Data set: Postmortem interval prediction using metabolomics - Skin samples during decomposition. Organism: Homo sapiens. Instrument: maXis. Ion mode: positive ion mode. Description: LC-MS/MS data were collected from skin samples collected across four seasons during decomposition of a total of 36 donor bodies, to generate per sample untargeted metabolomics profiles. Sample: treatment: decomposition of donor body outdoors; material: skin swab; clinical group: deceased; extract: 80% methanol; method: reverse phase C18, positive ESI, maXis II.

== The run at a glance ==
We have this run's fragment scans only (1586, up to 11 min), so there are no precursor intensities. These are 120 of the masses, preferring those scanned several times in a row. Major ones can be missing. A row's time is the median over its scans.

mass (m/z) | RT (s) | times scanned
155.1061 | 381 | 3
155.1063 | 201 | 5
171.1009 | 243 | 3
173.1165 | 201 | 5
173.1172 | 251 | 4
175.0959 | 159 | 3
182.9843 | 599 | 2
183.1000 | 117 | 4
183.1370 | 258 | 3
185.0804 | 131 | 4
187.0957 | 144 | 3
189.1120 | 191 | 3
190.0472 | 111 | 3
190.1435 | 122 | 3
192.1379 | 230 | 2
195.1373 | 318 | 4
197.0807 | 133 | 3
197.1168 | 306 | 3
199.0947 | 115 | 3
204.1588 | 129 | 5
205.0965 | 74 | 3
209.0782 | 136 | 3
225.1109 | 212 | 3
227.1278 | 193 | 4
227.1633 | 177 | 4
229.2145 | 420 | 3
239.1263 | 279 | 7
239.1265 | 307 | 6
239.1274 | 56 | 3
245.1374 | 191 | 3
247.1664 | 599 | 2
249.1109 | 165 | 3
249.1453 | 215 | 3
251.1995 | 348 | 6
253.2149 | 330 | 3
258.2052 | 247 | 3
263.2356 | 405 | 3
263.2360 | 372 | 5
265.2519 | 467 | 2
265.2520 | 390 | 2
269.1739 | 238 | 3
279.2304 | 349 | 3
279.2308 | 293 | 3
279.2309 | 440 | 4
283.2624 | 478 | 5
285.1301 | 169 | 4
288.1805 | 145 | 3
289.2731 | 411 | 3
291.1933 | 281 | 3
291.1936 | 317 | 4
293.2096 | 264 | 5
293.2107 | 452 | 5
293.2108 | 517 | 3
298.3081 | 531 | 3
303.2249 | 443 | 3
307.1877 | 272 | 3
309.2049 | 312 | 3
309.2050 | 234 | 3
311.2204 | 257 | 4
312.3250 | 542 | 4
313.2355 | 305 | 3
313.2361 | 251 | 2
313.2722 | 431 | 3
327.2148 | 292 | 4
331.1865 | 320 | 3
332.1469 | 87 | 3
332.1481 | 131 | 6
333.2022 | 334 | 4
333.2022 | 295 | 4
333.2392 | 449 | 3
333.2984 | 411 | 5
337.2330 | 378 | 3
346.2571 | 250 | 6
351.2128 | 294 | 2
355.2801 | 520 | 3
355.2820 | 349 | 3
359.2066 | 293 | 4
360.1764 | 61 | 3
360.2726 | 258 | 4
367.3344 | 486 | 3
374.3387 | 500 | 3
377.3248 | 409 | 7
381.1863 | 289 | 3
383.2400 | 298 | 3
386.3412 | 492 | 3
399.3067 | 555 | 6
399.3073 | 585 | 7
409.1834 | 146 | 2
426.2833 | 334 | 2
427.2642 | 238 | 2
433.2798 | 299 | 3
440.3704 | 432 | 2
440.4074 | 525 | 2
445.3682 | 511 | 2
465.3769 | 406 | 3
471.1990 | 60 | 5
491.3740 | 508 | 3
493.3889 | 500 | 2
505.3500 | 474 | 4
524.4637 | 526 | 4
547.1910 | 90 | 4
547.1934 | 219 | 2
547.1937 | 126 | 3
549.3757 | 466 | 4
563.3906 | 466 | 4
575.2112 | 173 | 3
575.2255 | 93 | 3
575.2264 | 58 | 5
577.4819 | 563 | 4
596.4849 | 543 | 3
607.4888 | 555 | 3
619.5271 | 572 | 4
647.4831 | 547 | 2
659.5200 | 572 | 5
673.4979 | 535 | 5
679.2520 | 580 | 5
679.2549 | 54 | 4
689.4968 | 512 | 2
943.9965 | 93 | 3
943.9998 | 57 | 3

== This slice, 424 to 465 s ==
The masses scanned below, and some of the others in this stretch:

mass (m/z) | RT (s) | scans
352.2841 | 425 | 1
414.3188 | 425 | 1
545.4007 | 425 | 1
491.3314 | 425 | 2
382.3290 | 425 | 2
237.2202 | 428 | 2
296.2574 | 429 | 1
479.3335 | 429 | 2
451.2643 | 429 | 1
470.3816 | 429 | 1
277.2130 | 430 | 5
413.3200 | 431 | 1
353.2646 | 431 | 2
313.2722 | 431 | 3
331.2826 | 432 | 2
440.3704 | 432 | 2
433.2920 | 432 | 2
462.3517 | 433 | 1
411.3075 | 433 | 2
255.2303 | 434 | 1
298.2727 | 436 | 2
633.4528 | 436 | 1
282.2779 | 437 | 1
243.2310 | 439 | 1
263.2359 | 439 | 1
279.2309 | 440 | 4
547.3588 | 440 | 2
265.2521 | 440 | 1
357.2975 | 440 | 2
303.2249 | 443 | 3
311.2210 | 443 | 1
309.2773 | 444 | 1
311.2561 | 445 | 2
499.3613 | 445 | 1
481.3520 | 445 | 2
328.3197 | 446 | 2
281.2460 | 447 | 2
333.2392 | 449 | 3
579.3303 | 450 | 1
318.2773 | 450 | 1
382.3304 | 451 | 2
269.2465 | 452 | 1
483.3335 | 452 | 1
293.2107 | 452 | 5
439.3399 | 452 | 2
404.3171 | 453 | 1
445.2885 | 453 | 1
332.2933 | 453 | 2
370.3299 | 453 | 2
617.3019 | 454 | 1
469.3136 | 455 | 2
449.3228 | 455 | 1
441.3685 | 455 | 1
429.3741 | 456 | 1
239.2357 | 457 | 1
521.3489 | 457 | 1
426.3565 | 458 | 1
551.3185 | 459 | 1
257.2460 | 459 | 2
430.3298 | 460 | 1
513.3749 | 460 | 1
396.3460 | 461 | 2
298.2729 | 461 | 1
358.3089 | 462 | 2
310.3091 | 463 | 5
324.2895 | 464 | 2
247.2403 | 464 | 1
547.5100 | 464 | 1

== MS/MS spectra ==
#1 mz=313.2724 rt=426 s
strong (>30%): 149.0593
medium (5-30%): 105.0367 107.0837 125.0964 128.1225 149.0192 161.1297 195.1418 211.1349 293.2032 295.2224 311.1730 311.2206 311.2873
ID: The ion is C19H37O3+. This scan alone may not settle the call.

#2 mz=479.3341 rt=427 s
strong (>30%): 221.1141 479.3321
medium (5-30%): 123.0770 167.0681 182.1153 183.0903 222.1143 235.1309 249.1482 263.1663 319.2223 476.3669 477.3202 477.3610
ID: Ion C26H48NaO6+, likely [M+Na]+ of C26H48O6; structure open. This scan alone may not settle the call.
Peaks:
- 123.0770 C6H12NaO+
- 167.0681 C7H12NaO3+
- 221.1141 C11H18NaO3+
- 263.1663 C16H23O3+
- 319.2223 C18H32NaO3+
- 479.3321 C26H48NaO6+ (precursor)

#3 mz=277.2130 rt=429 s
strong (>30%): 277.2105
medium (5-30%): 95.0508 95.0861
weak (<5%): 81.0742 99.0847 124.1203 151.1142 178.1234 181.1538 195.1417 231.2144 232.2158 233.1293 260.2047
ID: By mass alone: 95.0861 C7H11+.

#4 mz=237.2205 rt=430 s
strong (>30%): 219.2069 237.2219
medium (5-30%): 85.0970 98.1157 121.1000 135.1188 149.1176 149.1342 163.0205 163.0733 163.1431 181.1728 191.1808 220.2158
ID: Best ion formula, uncertain: C16H29O+.

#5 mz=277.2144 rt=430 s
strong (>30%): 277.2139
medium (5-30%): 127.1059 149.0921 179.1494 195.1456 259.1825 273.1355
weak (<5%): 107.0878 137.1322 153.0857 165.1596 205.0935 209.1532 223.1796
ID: The ion is C18H29O2+. This scan alone may not settle the call.

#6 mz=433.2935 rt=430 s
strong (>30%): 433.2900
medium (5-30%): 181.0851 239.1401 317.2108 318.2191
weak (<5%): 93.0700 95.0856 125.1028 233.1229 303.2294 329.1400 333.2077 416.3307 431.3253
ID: Best ion formula, uncertain: C24H42NaO5+. Another ion of the same compound would help confirm this.

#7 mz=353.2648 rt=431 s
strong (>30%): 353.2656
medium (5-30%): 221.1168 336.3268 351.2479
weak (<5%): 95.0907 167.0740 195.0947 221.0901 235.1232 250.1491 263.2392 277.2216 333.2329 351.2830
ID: The ion is C19H38NaO4+. Another ion of the same compound would help confirm this.

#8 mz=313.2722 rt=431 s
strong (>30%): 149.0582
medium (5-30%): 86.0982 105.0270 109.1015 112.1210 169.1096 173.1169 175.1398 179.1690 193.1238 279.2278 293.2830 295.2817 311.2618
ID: By mass alone: 86.0982 C5H12N+. Possible markers: 86.0982 (leucine or isoleucine immonium).

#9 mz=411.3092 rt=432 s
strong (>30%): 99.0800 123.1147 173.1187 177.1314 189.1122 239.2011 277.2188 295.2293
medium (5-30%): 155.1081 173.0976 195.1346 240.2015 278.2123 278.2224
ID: Best ion formula, uncertain: C24H43O5+.
Ranked candidates:
- 8% Sorbitan monooleate, CCCCCCCCC=CCCCCCCCC(=O)OCC(O)C1OCC(O)C1O as [M+H-H2O]+
- 4% CCCCCC(=O)OCC1(CO)CCC(=CCC(CC(C)C)CC(C)C)C(=O)O1 as [M+H]+
- 88% other
Peaks:
- 99.0800 C6H11O+
- 155.1081 C9H15O2+
- 173.0976 C12H13O+
- 173.1187 C9H17O3+
- 189.1122 C9H17O4+
- 239.2011 C15H27O2+
- 277.2188 C18H29O2+
- 295.2293 C18H31O3+

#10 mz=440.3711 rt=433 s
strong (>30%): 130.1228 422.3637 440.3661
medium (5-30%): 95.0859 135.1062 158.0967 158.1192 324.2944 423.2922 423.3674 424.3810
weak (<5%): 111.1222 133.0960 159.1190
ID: Losses from the precursor: H2O to 422.3637. By mass alone: 158.1192 C8H16NO2+, 95.0859 C7H11+.

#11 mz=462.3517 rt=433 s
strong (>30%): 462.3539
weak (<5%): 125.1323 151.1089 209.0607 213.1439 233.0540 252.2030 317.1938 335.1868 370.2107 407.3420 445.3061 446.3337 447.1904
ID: Best ion formula, uncertain: C26H49NNaO4+. Another ion of the same compound would help confirm this.

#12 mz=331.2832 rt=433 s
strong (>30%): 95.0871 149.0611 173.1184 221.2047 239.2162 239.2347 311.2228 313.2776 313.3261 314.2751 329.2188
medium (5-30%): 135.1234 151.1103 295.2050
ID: Best ion formula, uncertain: C19H39O4+. Some main peaks are unassigned, so the spectrum may be mixed.

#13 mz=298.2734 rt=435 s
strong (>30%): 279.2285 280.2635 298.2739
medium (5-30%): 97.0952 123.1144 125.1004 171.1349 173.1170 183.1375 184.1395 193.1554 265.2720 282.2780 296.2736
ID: Best ion formula, uncertain: C18H36NO2+.

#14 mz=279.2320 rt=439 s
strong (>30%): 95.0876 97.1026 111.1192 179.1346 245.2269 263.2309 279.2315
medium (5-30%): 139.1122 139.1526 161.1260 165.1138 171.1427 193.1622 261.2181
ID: Best ion formula, uncertain: C18H31O2+. Some main peaks are unassigned, so the spectrum may be mixed.

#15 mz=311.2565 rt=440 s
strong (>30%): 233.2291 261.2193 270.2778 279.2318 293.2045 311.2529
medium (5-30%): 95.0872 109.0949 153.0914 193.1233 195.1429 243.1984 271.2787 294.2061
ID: Losses from the precursor: CH4O to 279.2318. By mass alone: 95.0872 C7H11+.

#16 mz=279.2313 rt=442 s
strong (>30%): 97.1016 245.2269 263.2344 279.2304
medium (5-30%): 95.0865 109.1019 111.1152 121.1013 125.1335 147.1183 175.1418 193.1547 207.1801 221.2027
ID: The ion is C18H31O2+.

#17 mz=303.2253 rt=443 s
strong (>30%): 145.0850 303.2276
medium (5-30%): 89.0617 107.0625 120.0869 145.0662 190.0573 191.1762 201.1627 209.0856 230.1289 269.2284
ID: Best ion formula, uncertain: C18H32NaO2+. Another ion of the same compound would help confirm this.

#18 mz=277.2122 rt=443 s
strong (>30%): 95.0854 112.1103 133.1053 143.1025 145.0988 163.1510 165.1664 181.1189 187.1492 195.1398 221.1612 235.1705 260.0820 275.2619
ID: Best ion formula, uncertain: C18H29O2+. This scan alone may not settle the call.

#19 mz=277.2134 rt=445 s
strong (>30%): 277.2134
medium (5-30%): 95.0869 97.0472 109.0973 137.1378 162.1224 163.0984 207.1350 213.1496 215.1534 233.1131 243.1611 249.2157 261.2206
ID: Best ion formula, uncertain: C18H29O2+. This scan alone may not settle the call.

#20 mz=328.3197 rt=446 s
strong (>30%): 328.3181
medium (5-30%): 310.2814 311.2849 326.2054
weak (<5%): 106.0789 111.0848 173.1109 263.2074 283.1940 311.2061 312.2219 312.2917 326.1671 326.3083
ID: Best ion formula, uncertain: C20H42NO2+.

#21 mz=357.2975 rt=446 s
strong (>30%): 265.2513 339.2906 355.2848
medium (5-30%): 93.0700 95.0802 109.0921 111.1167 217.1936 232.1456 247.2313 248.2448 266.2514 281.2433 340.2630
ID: The ion is C21H41O4+.

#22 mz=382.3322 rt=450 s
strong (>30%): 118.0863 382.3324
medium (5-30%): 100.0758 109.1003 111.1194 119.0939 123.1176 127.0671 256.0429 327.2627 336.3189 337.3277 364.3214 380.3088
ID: Ion C23H44NO3+, likely [M+H]+ of C23H43NO3; structure open.
Peaks:
- 100.0758 C5H10NO+
- 109.1003 C8H13+
- 118.0863 C5H12NO2+
- 123.1176 C9H15+
- 364.3214 C23H42NO2+ (H2O lost)
- 382.3324 C23H44NO3+ (precursor)

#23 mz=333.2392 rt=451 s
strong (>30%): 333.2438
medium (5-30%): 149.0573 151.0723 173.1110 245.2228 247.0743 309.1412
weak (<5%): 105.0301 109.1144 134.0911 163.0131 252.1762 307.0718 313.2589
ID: Best ion formula, uncertain: C19H34NaO3+. Another ion of the same compound would help confirm this.

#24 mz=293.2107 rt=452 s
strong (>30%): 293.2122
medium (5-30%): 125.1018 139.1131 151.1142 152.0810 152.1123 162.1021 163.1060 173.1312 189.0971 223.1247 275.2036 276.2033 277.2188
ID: Best ion formula, uncertain: C18H29O3+. This scan alone may not settle the call.

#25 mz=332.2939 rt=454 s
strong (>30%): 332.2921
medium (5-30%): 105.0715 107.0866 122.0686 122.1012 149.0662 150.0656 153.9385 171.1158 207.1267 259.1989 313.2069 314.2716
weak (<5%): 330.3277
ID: The ion is C22H38NO+. This scan alone may not settle the call.

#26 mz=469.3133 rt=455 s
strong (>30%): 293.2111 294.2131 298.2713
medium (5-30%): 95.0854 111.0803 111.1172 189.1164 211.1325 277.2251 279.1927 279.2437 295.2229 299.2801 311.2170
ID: By mass alone: 111.1172 C8H15+.

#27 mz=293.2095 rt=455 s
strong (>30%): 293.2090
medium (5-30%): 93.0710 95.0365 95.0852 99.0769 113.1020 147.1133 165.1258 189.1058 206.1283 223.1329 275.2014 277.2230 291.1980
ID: Best ion formula, uncertain: C18H29O3+.

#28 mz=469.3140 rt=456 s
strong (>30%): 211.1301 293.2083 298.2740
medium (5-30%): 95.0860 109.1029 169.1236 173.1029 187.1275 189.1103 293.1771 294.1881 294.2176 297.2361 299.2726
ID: By mass alone: 109.1029 C8H13+, 95.0860 C7H11+.

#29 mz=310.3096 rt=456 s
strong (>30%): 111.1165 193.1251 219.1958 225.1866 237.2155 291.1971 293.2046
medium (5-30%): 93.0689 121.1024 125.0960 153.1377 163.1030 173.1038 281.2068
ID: By mass alone: 111.1165 C8H15+.

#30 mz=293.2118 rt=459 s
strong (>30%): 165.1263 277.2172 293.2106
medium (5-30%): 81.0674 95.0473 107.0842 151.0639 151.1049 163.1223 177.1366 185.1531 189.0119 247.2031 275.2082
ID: Best ion formula, uncertain: C18H29O3+. This scan alone may not settle the call.

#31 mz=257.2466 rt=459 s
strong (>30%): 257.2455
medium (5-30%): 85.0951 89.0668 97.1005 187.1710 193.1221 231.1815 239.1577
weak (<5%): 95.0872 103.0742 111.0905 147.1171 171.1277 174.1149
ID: The ion is C16H33O2+. This scan alone may not settle the call.

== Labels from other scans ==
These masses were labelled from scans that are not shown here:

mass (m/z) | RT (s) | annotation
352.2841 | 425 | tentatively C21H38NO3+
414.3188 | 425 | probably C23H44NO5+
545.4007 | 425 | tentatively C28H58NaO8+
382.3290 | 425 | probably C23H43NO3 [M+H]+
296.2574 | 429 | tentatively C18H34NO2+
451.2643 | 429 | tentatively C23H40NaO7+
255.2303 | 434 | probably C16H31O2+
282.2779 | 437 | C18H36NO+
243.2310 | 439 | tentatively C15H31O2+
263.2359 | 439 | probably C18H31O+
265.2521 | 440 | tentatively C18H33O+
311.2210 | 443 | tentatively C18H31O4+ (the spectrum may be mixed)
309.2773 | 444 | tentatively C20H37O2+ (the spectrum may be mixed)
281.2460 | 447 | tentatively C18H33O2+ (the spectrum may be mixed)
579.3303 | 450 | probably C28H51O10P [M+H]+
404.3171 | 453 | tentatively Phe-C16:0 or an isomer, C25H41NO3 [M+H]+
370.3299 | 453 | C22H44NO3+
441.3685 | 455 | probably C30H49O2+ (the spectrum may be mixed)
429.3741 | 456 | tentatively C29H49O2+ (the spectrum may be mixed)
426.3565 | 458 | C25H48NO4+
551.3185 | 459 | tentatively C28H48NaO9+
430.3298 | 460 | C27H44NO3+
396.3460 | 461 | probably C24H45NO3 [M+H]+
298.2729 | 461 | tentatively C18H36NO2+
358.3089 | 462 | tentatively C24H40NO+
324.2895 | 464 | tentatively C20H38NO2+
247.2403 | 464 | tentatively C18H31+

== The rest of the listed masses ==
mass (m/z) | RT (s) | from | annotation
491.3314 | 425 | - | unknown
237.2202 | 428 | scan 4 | tentatively C16H29O+
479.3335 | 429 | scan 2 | probably C26H48O6 [M+Na]+
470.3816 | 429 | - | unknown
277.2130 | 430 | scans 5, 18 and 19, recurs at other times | probably C18H29O2+ (perhaps background, or a peak's tail)
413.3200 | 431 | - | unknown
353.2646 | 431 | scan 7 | probably C19H38NaO4+
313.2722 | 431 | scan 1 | probably C19H37O3+
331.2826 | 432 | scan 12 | tentatively C19H39O4+ (the spectrum may be mixed)
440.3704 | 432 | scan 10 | unknown
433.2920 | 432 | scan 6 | tentatively C24H42NaO5+
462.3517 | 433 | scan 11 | tentatively C26H49NNaO4+
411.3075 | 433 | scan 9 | tentatively C24H43O5+
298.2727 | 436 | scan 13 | tentatively C18H36NO2+
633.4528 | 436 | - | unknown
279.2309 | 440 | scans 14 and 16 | tentatively C18H31O2+ (the spectrum may be mixed)
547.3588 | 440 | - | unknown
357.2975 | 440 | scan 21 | probably C21H41O4+
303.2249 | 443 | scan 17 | tentatively C18H32NaO2+
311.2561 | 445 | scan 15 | unknown
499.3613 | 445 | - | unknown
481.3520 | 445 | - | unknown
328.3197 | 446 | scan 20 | tentatively C20H42NO2+
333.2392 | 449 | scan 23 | tentatively C19H34NaO3+
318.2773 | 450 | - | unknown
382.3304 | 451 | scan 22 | probably C23H43NO3 [M+H]+
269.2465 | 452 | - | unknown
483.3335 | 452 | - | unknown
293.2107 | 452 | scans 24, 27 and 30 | tentatively C18H29O3+
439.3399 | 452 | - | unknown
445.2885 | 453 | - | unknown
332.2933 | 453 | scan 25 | probably C22H38NO+
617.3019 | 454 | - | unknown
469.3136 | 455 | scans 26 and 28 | unknown
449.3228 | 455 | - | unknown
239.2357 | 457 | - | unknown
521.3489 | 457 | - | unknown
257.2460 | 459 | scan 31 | probably C16H33O2+
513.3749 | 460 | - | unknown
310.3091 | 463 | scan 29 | unknown
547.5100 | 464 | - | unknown